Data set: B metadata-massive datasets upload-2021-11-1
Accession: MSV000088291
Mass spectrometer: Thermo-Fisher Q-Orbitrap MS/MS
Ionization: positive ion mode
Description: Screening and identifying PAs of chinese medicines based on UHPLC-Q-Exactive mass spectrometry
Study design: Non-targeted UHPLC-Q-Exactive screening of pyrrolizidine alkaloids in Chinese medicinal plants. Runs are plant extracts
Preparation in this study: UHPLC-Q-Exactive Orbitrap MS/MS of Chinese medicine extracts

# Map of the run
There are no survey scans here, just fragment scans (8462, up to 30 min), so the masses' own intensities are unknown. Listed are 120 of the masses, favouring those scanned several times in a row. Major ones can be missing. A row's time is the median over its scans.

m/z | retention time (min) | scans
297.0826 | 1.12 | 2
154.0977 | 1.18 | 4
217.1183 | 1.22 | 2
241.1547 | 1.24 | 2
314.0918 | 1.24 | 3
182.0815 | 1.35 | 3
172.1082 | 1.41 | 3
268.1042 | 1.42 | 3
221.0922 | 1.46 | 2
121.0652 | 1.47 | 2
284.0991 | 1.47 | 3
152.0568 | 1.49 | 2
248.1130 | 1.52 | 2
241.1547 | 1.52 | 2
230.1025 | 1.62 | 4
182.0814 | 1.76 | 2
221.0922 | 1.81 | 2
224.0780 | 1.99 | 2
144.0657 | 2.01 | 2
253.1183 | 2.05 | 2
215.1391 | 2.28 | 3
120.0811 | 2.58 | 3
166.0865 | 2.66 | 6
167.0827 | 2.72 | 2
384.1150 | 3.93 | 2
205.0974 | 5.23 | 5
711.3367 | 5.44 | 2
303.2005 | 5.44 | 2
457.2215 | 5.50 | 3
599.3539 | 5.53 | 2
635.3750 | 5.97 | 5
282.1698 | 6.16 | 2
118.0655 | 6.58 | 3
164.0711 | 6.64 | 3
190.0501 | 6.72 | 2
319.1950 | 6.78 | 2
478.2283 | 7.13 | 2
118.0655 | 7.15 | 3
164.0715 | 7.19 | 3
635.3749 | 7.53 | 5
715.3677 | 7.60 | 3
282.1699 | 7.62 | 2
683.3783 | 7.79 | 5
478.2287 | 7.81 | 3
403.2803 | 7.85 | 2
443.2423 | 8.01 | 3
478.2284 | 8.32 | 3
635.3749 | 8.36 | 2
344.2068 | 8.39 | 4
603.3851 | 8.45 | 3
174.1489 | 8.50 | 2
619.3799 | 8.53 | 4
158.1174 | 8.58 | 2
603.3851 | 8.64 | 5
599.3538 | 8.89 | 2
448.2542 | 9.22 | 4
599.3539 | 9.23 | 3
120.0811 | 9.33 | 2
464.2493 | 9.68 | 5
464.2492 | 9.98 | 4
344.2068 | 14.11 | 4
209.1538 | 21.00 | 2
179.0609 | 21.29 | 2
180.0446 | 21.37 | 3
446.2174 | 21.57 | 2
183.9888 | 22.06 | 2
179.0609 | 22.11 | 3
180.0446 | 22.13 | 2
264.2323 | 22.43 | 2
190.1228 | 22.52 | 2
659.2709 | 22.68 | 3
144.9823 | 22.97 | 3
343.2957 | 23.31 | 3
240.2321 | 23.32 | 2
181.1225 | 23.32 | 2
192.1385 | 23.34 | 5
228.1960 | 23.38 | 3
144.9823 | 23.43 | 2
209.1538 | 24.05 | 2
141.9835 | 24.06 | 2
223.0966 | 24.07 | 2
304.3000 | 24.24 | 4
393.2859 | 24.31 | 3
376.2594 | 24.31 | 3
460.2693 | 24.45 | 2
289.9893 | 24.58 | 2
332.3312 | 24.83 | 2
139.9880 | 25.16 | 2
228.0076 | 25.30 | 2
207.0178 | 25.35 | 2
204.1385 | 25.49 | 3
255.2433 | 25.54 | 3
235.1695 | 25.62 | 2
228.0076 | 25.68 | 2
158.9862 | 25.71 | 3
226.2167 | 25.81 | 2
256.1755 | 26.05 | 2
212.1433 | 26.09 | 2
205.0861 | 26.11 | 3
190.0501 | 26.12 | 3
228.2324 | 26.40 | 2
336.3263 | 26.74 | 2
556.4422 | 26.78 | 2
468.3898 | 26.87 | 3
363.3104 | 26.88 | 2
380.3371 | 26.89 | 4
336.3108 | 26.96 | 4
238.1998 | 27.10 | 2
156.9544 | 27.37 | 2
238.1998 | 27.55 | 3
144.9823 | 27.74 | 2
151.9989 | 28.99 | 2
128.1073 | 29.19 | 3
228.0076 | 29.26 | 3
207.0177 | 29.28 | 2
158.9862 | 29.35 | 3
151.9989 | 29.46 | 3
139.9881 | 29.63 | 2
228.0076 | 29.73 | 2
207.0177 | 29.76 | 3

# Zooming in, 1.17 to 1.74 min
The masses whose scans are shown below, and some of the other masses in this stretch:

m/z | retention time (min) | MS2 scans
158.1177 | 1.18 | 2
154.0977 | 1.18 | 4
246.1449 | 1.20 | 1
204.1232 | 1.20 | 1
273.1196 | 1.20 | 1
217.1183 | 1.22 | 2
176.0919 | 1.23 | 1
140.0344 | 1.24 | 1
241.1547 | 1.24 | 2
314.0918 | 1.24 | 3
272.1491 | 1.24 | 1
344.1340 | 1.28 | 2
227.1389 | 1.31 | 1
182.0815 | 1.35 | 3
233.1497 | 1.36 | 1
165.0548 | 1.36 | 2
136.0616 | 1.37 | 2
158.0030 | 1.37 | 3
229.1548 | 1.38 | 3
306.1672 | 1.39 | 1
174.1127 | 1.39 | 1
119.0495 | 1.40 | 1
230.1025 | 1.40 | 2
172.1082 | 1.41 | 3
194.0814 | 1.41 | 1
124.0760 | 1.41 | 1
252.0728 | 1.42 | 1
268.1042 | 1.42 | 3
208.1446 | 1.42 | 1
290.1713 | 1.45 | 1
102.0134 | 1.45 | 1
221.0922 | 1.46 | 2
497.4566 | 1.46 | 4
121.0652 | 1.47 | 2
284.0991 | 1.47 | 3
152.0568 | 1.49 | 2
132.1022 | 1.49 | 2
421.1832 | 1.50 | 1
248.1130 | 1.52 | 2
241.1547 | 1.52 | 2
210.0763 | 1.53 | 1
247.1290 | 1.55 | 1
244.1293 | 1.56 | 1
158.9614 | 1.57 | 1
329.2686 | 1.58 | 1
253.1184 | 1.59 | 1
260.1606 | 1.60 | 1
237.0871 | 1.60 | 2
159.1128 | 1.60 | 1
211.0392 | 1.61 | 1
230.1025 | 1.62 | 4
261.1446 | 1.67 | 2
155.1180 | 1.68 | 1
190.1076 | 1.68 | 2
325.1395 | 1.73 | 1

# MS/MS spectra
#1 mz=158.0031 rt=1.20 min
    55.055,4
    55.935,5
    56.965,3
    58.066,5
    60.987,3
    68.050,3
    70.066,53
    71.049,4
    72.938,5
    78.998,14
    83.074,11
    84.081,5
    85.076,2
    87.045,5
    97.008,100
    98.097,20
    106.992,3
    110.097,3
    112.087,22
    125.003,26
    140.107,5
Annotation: Formula: undetermined. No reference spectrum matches.

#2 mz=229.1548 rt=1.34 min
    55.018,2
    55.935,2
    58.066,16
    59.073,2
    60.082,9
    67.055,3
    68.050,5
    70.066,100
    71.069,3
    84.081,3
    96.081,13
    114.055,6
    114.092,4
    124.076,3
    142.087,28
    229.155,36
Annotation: Composition C11H21N2O3+; not identified further. (p = 0.99). Class: Carboxylic acids and derivatives.
Fragment ions:
- 229.155 = C11H21N2O3+ precursor
- 142.087 = C7H12NO2+ loss of C4H9NO
- 114.092 = C6H12NO+
- 114.055 = C5H8NO2+
- 96.081 = C6H10N+
- 70.066 = C4H8N+
- 68.050 = C4H6N+
- 60.082 = C3H10N+
- 58.066 = C3H8N+

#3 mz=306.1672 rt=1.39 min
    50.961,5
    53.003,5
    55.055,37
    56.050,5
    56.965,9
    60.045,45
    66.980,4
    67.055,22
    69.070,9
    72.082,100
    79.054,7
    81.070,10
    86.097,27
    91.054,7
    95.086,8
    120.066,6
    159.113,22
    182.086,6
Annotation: Low-mass fragments fit 159.113 C7H15N2O2+, 120.066 C4H10NO3+, 95.086 C7H11+, 91.054 C7H7+, 86.097 C5H12N+, 81.070 C6H9+, 79.054 C6H7+, 69.070 C5H9+, 67.055 C5H7+. Formula: undetermined. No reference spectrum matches.

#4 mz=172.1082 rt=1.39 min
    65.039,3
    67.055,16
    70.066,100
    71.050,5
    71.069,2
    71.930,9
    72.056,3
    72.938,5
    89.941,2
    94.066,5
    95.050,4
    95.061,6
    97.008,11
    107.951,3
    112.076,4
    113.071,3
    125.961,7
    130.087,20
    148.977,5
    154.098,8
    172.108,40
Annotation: C7H14N3O2+; most likely C7H13N3O2 as [M+H]+. No structure assigned. (p = 0.89). Class: Pyrrolidines.
Possible structures for C7H13N3O2 [M+H]+ (probability):
- 2-(1-carbamimidoylpyrrolidin-2-yl)acetic acid, N=C(N)N1CCCC1CC(=O)O: 0.45
- not listed: 0.55
Fragment ions:
- 172.108 = C7H14N3O2+ precursor
- 154.098 = C7H12N3O+ loss of H2O
- 130.087 = C6H12NO2+ loss of CH2N2
- 95.061 = C5H7N2+ loss of C2H7NO2
- 95.050 = C6H7O+ loss of CH7N3O
- 94.066 = C6H8N+ loss of CH6N2O2
- 71.050 = C4H7O+
- 70.066 = C4H8N+
- 67.055 = C5H7+

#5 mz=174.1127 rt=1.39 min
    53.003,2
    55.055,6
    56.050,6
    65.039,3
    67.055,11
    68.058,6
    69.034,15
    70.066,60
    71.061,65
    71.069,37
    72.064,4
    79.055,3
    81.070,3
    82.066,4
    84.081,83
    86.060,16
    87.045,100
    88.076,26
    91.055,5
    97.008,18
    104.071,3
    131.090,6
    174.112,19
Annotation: C8H16NO3+; most likely C8H15NO3 as [M+H]+. No structure assigned. (p = 0.99).
Fragment ions:
- 174.112 = C8H16NO3+ precursor
- 91.055 = C7H7+
- 88.076 = C4H10NO+ loss of C4H6O2
- 87.045 = C4H7O2+ loss of C4H9NO
- 86.060 = C4H8NO+ loss of C4H8O2
- 84.081 = C5H10N+ loss of C3H6O3
- 70.066 = C4H8N+
- 69.034 = C4H5O+
- 67.055 = C5H7+
- 56.050 = C3H6N+
- 55.055 = C4H7+

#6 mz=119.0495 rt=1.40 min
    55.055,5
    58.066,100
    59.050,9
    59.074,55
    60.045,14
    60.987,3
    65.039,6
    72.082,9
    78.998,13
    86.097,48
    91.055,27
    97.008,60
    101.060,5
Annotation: Precursor loses CO to 91.055. Low-mass fragments fit 91.055 C7H7+, 65.039 C5H5+, 55.055 C4H7+. Formula: undetermined. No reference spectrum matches.

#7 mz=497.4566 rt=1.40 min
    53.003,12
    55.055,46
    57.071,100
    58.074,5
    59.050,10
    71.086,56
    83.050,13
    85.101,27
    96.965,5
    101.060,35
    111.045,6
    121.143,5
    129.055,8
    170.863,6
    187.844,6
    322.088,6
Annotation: Tentative composition C31H61O4+. (p = 0.81). Class: Fatty Acyls.
Fragment ions:
- 129.055 = C6H9O3+
- 111.045 = C6H7O2+
- 101.060 = C5H9O2+
- 85.101 = C6H13+
- 83.050 = C5H7O+
- 71.086 = C5H11+
- 59.050 = C3H7O+
- 57.071 = C4H9+
- 55.055 = C4H7+
- 53.003 = C3HO+

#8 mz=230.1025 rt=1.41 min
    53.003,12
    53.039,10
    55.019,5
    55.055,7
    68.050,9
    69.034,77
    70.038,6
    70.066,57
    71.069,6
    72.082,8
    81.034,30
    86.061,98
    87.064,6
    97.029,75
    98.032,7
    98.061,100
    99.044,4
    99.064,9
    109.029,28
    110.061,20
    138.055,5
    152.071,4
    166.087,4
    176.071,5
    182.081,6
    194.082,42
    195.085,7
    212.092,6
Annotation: Composition C10H16NO5+; not identified further. (p = 1.00).
Possible structures for C10H17NO6 [M+H-H2O]+ (probability):
- 1-[(2,3,4,5-tetrahydroxyoxan-2-yl)methyl]pyrrolidin-2-one, O=C1CCCN1CC1(O)OCC(O)C(O)C1O: 0.21
- O=C1CCCN1CC1(O)OC(CO)C(O)C1O (in silico): 0.08
- not listed: 0.71
Fragment ions:
- 212.092 = C10H14NO4+ loss of H2O
- 194.082 = C10H12NO3+ loss of 2 H2O
- 182.081 = C9H12NO3+ loss of CH4O2
- 176.071 = C10H10NO2+ loss of 3 H2O
- 166.087 = C9H12NO2+ loss of CH2O2 + H2O
- 152.071 = C8H10NO2+ loss of C2H6O3
- 138.055 = C7H8NO2+ loss of C3H8O3
- 110.061 = C6H8NO+
- 109.029 = C6H5O2+
- 99.044 = C5H7O2+
- 98.061 = C5H8NO+
- 97.029 = C5H5O2+
- 86.061 = C4H8NO+
- 81.034 = C5H5O+
- 72.082 = C4H10N+
- 70.066 = C4H8N+
- 69.034 = C4H5O+
- 68.050 = C4H6N+
- 55.055 = C4H7+
- 55.019 = C3H3O+
- 53.039 = C4H5+
- 53.003 = C3HO+

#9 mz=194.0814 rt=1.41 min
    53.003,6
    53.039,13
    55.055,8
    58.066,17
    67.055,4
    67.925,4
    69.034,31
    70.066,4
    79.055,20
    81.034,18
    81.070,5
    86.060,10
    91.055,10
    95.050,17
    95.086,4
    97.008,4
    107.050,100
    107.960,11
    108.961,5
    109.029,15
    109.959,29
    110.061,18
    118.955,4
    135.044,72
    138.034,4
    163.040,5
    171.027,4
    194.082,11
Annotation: Composition C10H12NO3+; not identified further. May be an in-source fragment. (p = 0.96).
Fragment ions:
- 194.082 = C10H12NO3+ precursor
- 163.040 = C9H7O3+ loss of CH5N
- 135.044 = C8H7O2+ loss of C2H5NO
- 110.061 = C6H8NO+ loss of C4H4O2
- 109.029 = C6H5O2+ loss of C4H7NO
- 107.050 = C7H7O+ loss of C3H5NO2
- 95.050 = C6H7O+ loss of C4H5NO2
- 91.055 = C7H7+
- 86.060 = C4H8NO+
- 81.070 = C6H9+
- 81.034 = C5H5O+
- 79.055 = C6H7+
- 70.066 = C4H8N+
- 69.034 = C4H5O+
- 58.066 = C3H8N+
- 55.055 = C4H7+
- 53.039 = C4H5+
- 53.003 = C3HO+

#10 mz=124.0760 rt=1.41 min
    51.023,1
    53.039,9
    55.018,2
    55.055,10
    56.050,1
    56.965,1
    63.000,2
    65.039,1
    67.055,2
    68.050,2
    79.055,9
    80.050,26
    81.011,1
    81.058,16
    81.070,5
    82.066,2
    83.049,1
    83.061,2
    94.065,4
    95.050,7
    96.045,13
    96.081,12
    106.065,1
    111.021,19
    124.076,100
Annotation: Composition C7H10NO+; not identified further. (p = 0.98).
Fragment ions:
- 124.076 = C7H10NO+ precursor
- 106.065 = C7H8N+ loss of H2O
- 96.081 = C6H10N+ loss of CO
- 96.045 = C5H6NO+ loss of C2H4
- 95.050 = C6H7O+ loss of CH3N
- 94.065 = C6H8N+ loss of CH2O
- 83.049 = C5H7O+ loss of C2H3N
- 82.066 = C5H8N+ loss of C2H2O
- 81.070 = C6H9+ loss of HNCO
- 80.050 = C5H6N+ loss of C2H4O
- 79.055 = C6H7+ loss of CH3NO
- 68.050 = C4H6N+ loss of C3H4O
- 67.055 = C5H7+ loss of C2H3NO
- 65.039 = C5H5+ loss of C2H5NO
- 55.055 = C4H7+ loss of C3H3NO
- 55.018 = C3H3O+ loss of C4H7N
- 53.039 = C4H5+ loss of C3H5NO
- 51.023 = C4H3+ loss of C3H7NO

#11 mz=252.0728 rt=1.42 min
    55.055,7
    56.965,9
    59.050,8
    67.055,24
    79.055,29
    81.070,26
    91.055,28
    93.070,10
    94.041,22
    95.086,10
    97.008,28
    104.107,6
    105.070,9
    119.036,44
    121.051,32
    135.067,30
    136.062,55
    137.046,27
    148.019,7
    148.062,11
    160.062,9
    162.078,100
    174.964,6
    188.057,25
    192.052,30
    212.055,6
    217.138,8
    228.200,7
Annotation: Tentative composition C9H10N5O4+. The call may need more than this one scan. (p = 0.63).
Possible structures for C9H9N5O4 [M+H]+ (probability):
- 2-(9H-purin-6-ylamino)butanedioic acid, O=C(O)CC(Nc1ncnc2[nH]cnc12)C(=O)O: 0.30
- not listed: 0.70
Fragment ions:
- 192.052 = C7H6N5O2+ loss of C2H4O2
- 188.057 = C8H6N5O+ loss of CH2O2 + H2O
- 162.078 = C7H8N5+ loss of C2H2O4
- 160.062 = C7H6N5+ loss of C2H4O4
- 148.062 = C6H6N5+
- 137.046 = C5H5N4O+
- 136.062 = C5H6N5+
- 135.067 = C6H7N4+
- 121.051 = C5H5N4+
- 119.036 = C5H3N4+
- 94.041 = C4H4N3+
- 81.070 = C6H9+
- 79.055 = C6H7+
- 67.055 = C5H7+
- 59.050 = C3H7O+
- 55.055 = C4H7+

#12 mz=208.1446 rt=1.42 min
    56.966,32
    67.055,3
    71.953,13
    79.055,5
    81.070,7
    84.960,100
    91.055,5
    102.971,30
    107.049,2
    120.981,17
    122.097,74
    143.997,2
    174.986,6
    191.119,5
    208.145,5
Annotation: Low-mass fragments fit 122.097 C8H12N+, 91.055 C7H7+, 81.070 C6H9+. Formula: undetermined. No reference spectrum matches.

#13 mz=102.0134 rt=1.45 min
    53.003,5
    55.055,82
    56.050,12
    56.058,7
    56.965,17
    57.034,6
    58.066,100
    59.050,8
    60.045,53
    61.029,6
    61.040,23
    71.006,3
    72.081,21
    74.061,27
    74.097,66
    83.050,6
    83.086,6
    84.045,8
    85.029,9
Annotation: Low-mass fragments fit 57.034 C3H5O+. Formula: undetermined. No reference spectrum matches.

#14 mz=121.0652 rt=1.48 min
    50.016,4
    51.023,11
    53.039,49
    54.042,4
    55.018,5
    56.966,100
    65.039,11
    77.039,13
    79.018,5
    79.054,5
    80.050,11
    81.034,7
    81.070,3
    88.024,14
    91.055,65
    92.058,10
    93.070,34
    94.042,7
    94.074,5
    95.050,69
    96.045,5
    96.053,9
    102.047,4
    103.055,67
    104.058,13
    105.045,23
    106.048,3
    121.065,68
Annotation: Composition C8H9O+; not identified further. This scan alone may not settle the call. (p = 0.97).
Fragment ions:
- 121.065 = C8H9O+ precursor
- 103.055 = C8H7+ loss of H2O
- 95.050 = C6H7O+ loss of C2H2
- 93.070 = C7H9+ loss of CO
- 91.055 = C7H7+ loss of CH2O
- 81.034 = C5H5O+ loss of C3H4
- 79.054 = C6H7+ loss of C2H2O
- 79.018 = C5H3O+ loss of C3H6
- 77.039 = C6H5+ loss of C2H4O
- 65.039 = C5H5+ loss of C3H4O
- 55.018 = C3H3O+ loss of C5H6
- 53.039 = C4H5+ loss of C4H4O
- 51.023 = C4H3+ loss of C4H6O

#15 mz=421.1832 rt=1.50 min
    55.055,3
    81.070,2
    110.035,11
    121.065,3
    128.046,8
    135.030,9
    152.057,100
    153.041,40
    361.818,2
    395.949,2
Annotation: Low-mass fragments fit 135.030 C5H3N4O+, 110.035 C4H4N3O+. Tentative formulas, best first: C18H25N6O6+, score 0.50. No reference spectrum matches.

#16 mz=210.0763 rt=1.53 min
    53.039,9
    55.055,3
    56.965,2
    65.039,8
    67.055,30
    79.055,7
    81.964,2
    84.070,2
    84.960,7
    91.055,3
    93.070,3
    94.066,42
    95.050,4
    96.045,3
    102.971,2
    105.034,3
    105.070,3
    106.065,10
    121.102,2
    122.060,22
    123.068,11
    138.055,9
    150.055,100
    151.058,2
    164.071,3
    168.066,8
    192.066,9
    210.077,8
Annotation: C10H12NO4+; most likely C10H11NO4 as [M+H]+. No structure assigned. (p = 0.85). Class: Pyridines and derivatives.
Possible structures for C10H11NO4 [M+H]+ (probability):
- (4-formyl-5-hydroxy-6-methyl-3-pyridinyl)methyl acetate, CC(=O)OCc1cnc(C)c(O)c1C=O (in silico): 0.17
- 3-(4-formyl-5-hydroxy-6-methyl-3-pyridinyl)propanoic acid, Cc1ncc(CCC(=O)O)c(C=O)c1O: 0.05
- not listed: 0.78
Fragment ions:
- 210.077 = C10H12NO4+ precursor
- 192.066 = C10H10NO3+ loss of H2O
- 168.066 = C8H10NO3+ loss of C2H2O
- 150.055 = C8H8NO2+ loss of C2H4O2
- 138.055 = C7H8NO2+ loss of C3H4O2
- 123.068 = C7H9NO+•
- 122.060 = C7H8NO+ loss of C3H4O3
- 106.065 = C7H8N+
- 95.050 = C6H7O+
- 94.066 = C6H8N+
- 79.055 = C6H7+
- 67.055 = C5H7+
- 65.039 = C5H5+
- 53.039 = C4H5+

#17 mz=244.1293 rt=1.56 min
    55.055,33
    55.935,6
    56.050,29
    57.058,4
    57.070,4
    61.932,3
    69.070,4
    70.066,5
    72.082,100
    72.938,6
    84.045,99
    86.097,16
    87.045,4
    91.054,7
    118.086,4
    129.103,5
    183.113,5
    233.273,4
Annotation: Tentative composition C10H18N3O4+. The call may need more than this one scan. (p = 0.66).
Possible structures for C10H17N3O4 [M+H]+ (probability):
- Pro-Gln, NC(=O)CCC(NC(=O)C1CCCN1)C(=O)O: 0.11
- not listed: 0.89
Fragment ions:
- 183.113 = C9H15N2O2+ loss of CH3NO2
- 129.103 = C6H13N2O+
- 118.086 = C5H12NO2+
- 91.054 = C7H7+
- 86.097 = C5H12N+
- 84.045 = C4H6NO+
- 72.082 = C4H10N+
- 70.066 = C4H8N+
- 69.070 = C5H9+
- 57.070 = C4H9+
- 56.050 = C3H6N+
- 55.055 = C4H7+

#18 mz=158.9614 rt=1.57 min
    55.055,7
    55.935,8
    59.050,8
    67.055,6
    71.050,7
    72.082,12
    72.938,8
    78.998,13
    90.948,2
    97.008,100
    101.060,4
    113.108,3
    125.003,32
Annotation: Formula: undetermined. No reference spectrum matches.

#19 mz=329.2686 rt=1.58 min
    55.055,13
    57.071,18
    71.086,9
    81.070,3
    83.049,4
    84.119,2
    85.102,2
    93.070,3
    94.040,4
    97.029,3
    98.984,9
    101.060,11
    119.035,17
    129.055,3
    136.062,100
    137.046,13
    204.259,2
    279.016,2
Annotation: Low-mass fragments fit 119.035 C5H3N4+, 101.060 C5H9O2+, 71.086 C5H11+, 55.055 C4H7+. Formula: undetermined. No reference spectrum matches.

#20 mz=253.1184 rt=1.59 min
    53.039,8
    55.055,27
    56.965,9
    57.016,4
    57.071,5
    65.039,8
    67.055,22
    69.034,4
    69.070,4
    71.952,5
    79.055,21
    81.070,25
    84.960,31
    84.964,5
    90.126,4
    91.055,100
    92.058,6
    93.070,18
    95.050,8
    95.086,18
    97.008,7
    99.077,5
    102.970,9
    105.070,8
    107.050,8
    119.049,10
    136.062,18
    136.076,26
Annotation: C12H17N2O4+; most likely C12H16N2O4 as [M+H]+. No structure assigned. (p = 0.78).
Fragment ions:
- 136.076 = C8H10NO+
- 119.049 = C8H7O+
- 107.050 = C7H7O+
- 105.070 = C8H9+
- 95.086 = C7H11+
- 95.050 = C6H7O+
- 93.070 = C7H9+
- 91.055 = C7H7+
- 81.070 = C6H9+
- 79.055 = C6H7+
- 69.070 = C5H9+
- 67.055 = C5H7+
- 65.039 = C5H5+
- 57.071 = C4H9+
- 55.055 = C4H7+
- 53.039 = C4H5+

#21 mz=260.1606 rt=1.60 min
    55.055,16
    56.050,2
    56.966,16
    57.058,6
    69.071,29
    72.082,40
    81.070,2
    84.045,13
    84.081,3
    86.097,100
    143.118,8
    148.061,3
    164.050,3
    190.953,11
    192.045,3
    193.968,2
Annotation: C11H22N3O4+; most likely C11H21N3O4 as [M+H]+. No structure assigned. (p = 0.92).
Fragment ions:
- 143.118 = C7H15N2O+
- 86.097 = C5H12N+
- 84.045 = C4H6NO+
- 72.082 = C4H10N+
- 69.071 = C5H9+
- 55.055 = C4H7+

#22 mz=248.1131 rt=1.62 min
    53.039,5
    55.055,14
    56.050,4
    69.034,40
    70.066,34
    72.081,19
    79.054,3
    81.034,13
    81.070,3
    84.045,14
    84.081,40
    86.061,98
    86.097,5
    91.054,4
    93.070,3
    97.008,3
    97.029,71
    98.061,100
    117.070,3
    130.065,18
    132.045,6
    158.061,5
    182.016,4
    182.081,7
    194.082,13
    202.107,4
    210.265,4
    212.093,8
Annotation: C10H18NO6+; most likely C10H17NO6 as [M+H]+. No structure assigned. (p = 0.89).
Fragment ions:
- 212.093 = C10H14NO4+ loss of 2 H2O
- 202.107 = C9H16NO4+ loss of CH2O2
- 194.082 = C10H12NO3+ loss of 3 H2O
- 182.081 = C9H12NO3+
- 158.061 = C10H8NO+
- 132.045 = C8H6NO+
- 130.065 = C9H8N+
- 98.061 = C5H8NO+
- 97.029 = C5H5O2+
- 86.097 = C5H12N+
- 86.061 = C4H8NO+
- 84.081 = C5H10N+
- 84.045 = C4H6NO+
- 81.034 = C5H5O+
- 72.081 = C4H10N+
- 70.066 = C4H8N+
- 69.034 = C4H5O+
- 55.055 = C4H7+
- 53.039 = C4H5+

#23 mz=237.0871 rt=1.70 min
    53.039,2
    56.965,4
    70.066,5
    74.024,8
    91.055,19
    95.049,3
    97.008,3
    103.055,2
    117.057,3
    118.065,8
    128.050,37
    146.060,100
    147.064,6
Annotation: C11H13N2O4+; most likely C11H12N2O4 as [M+H]+. No structure assigned. (p = 0.97).
Possible structures for C11H12N2O4 [M+H]+ (probability):
- 3-(3-hydroxy-2-oxo-2,3-dihydro-1H-indol-3-yl)-alanine, NC(CC1(O)C(=O)Nc2ccccc21)C(=O)O: 0.35
- O=C(O)C1CC2c3ccccc3N(O)C2(O)N1: 0.09
- O=C(O)C1CC2(O)c3cccc(O)c3NC2N1: 0.05
- 2-amino-3-[(3S)-3-hydroperoxyindol-3-yl]propanoic acid, NC(CC1(OO)C=Nc2ccccc21)C(=O)O: 0.05
- 2-amino-3-(1-hydroxy-2-oxo-3H-indol-3-yl)propanoic acid, NC(CC1C(=O)N(O)c2ccccc21)C(=O)O: 0.05
- not listed: 0.41
Fragment ions:
- 146.060 = C9H8NO+ loss of C2H5NO3
- 128.050 = C9H6N+
- 118.065 = C8H8N+
- 91.055 = C7H7+
- 74.024 = C2H4NO2+
- 70.066 = C4H8N+

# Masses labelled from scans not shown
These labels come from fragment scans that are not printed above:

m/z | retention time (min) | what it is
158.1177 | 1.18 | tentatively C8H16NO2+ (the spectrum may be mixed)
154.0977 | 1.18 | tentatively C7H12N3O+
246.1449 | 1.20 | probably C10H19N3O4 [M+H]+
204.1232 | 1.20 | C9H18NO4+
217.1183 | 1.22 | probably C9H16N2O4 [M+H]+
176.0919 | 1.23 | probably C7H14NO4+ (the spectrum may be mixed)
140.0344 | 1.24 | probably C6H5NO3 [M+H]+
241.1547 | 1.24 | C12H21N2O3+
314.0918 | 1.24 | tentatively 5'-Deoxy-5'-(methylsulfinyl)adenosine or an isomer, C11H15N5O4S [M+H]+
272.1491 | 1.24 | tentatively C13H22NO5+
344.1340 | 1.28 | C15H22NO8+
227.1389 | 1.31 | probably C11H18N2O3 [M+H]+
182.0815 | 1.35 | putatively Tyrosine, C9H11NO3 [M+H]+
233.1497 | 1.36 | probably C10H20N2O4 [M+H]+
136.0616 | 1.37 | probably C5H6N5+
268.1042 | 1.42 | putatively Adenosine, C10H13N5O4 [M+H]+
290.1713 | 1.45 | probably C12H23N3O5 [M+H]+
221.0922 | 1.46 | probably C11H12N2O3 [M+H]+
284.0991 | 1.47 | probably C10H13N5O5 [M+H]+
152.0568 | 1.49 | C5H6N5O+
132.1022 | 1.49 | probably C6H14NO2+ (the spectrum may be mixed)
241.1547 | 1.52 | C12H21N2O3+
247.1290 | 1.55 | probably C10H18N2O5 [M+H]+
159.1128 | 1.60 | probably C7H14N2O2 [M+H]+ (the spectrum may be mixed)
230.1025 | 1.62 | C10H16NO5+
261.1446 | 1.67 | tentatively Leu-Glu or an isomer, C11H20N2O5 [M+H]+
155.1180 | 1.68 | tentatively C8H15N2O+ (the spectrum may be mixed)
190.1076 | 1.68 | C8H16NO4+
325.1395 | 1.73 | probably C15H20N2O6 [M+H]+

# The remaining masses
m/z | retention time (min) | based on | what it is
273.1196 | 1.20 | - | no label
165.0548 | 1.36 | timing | probably [M+H-NH3]+ of the molecule that gives 182.0815 (putatively Tyrosine)
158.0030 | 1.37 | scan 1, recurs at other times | no label (perhaps background, or a peak's tail)
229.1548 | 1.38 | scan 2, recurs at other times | C11H21N2O3+ (perhaps background, or a peak's tail)
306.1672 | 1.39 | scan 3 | no label
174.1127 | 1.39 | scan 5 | probably C8H15NO3 [M+H]+
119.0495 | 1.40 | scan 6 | no label
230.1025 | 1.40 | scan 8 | C10H16NO5+
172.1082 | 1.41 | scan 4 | probably C7H13N3O2 [M+H]+
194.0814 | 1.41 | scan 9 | C10H12NO3+
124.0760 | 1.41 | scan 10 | C7H10NO+
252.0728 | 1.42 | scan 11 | tentatively C9H10N5O4+
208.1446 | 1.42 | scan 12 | no label
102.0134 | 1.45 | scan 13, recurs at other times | no label (perhaps background, or a peak's tail)
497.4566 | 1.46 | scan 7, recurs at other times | tentatively C31H61O4+ (perhaps background, or a peak's tail)
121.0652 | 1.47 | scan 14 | probably C8H9O+
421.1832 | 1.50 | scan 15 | no label
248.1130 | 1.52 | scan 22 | probably C10H17NO6 [M+H]+
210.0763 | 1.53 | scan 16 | probably C10H11NO4 [M+H]+
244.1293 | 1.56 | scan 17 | tentatively C10H18N3O4+
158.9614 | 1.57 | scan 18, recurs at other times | no label (perhaps background, or a peak's tail)
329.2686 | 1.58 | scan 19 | no label
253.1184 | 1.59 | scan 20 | probably C12H16N2O4 [M+H]+
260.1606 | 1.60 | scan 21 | probably C11H21N3O4 [M+H]+
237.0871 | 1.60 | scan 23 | probably C11H12N2O4 [M+H]+
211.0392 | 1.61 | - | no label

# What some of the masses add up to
- At 1.35 min, 2 masses probably come from one molecule, putatively Tyrosine (C9H11NO3): 182.0815 [M+H]+ and 165.0548 [M+H-NH3]+.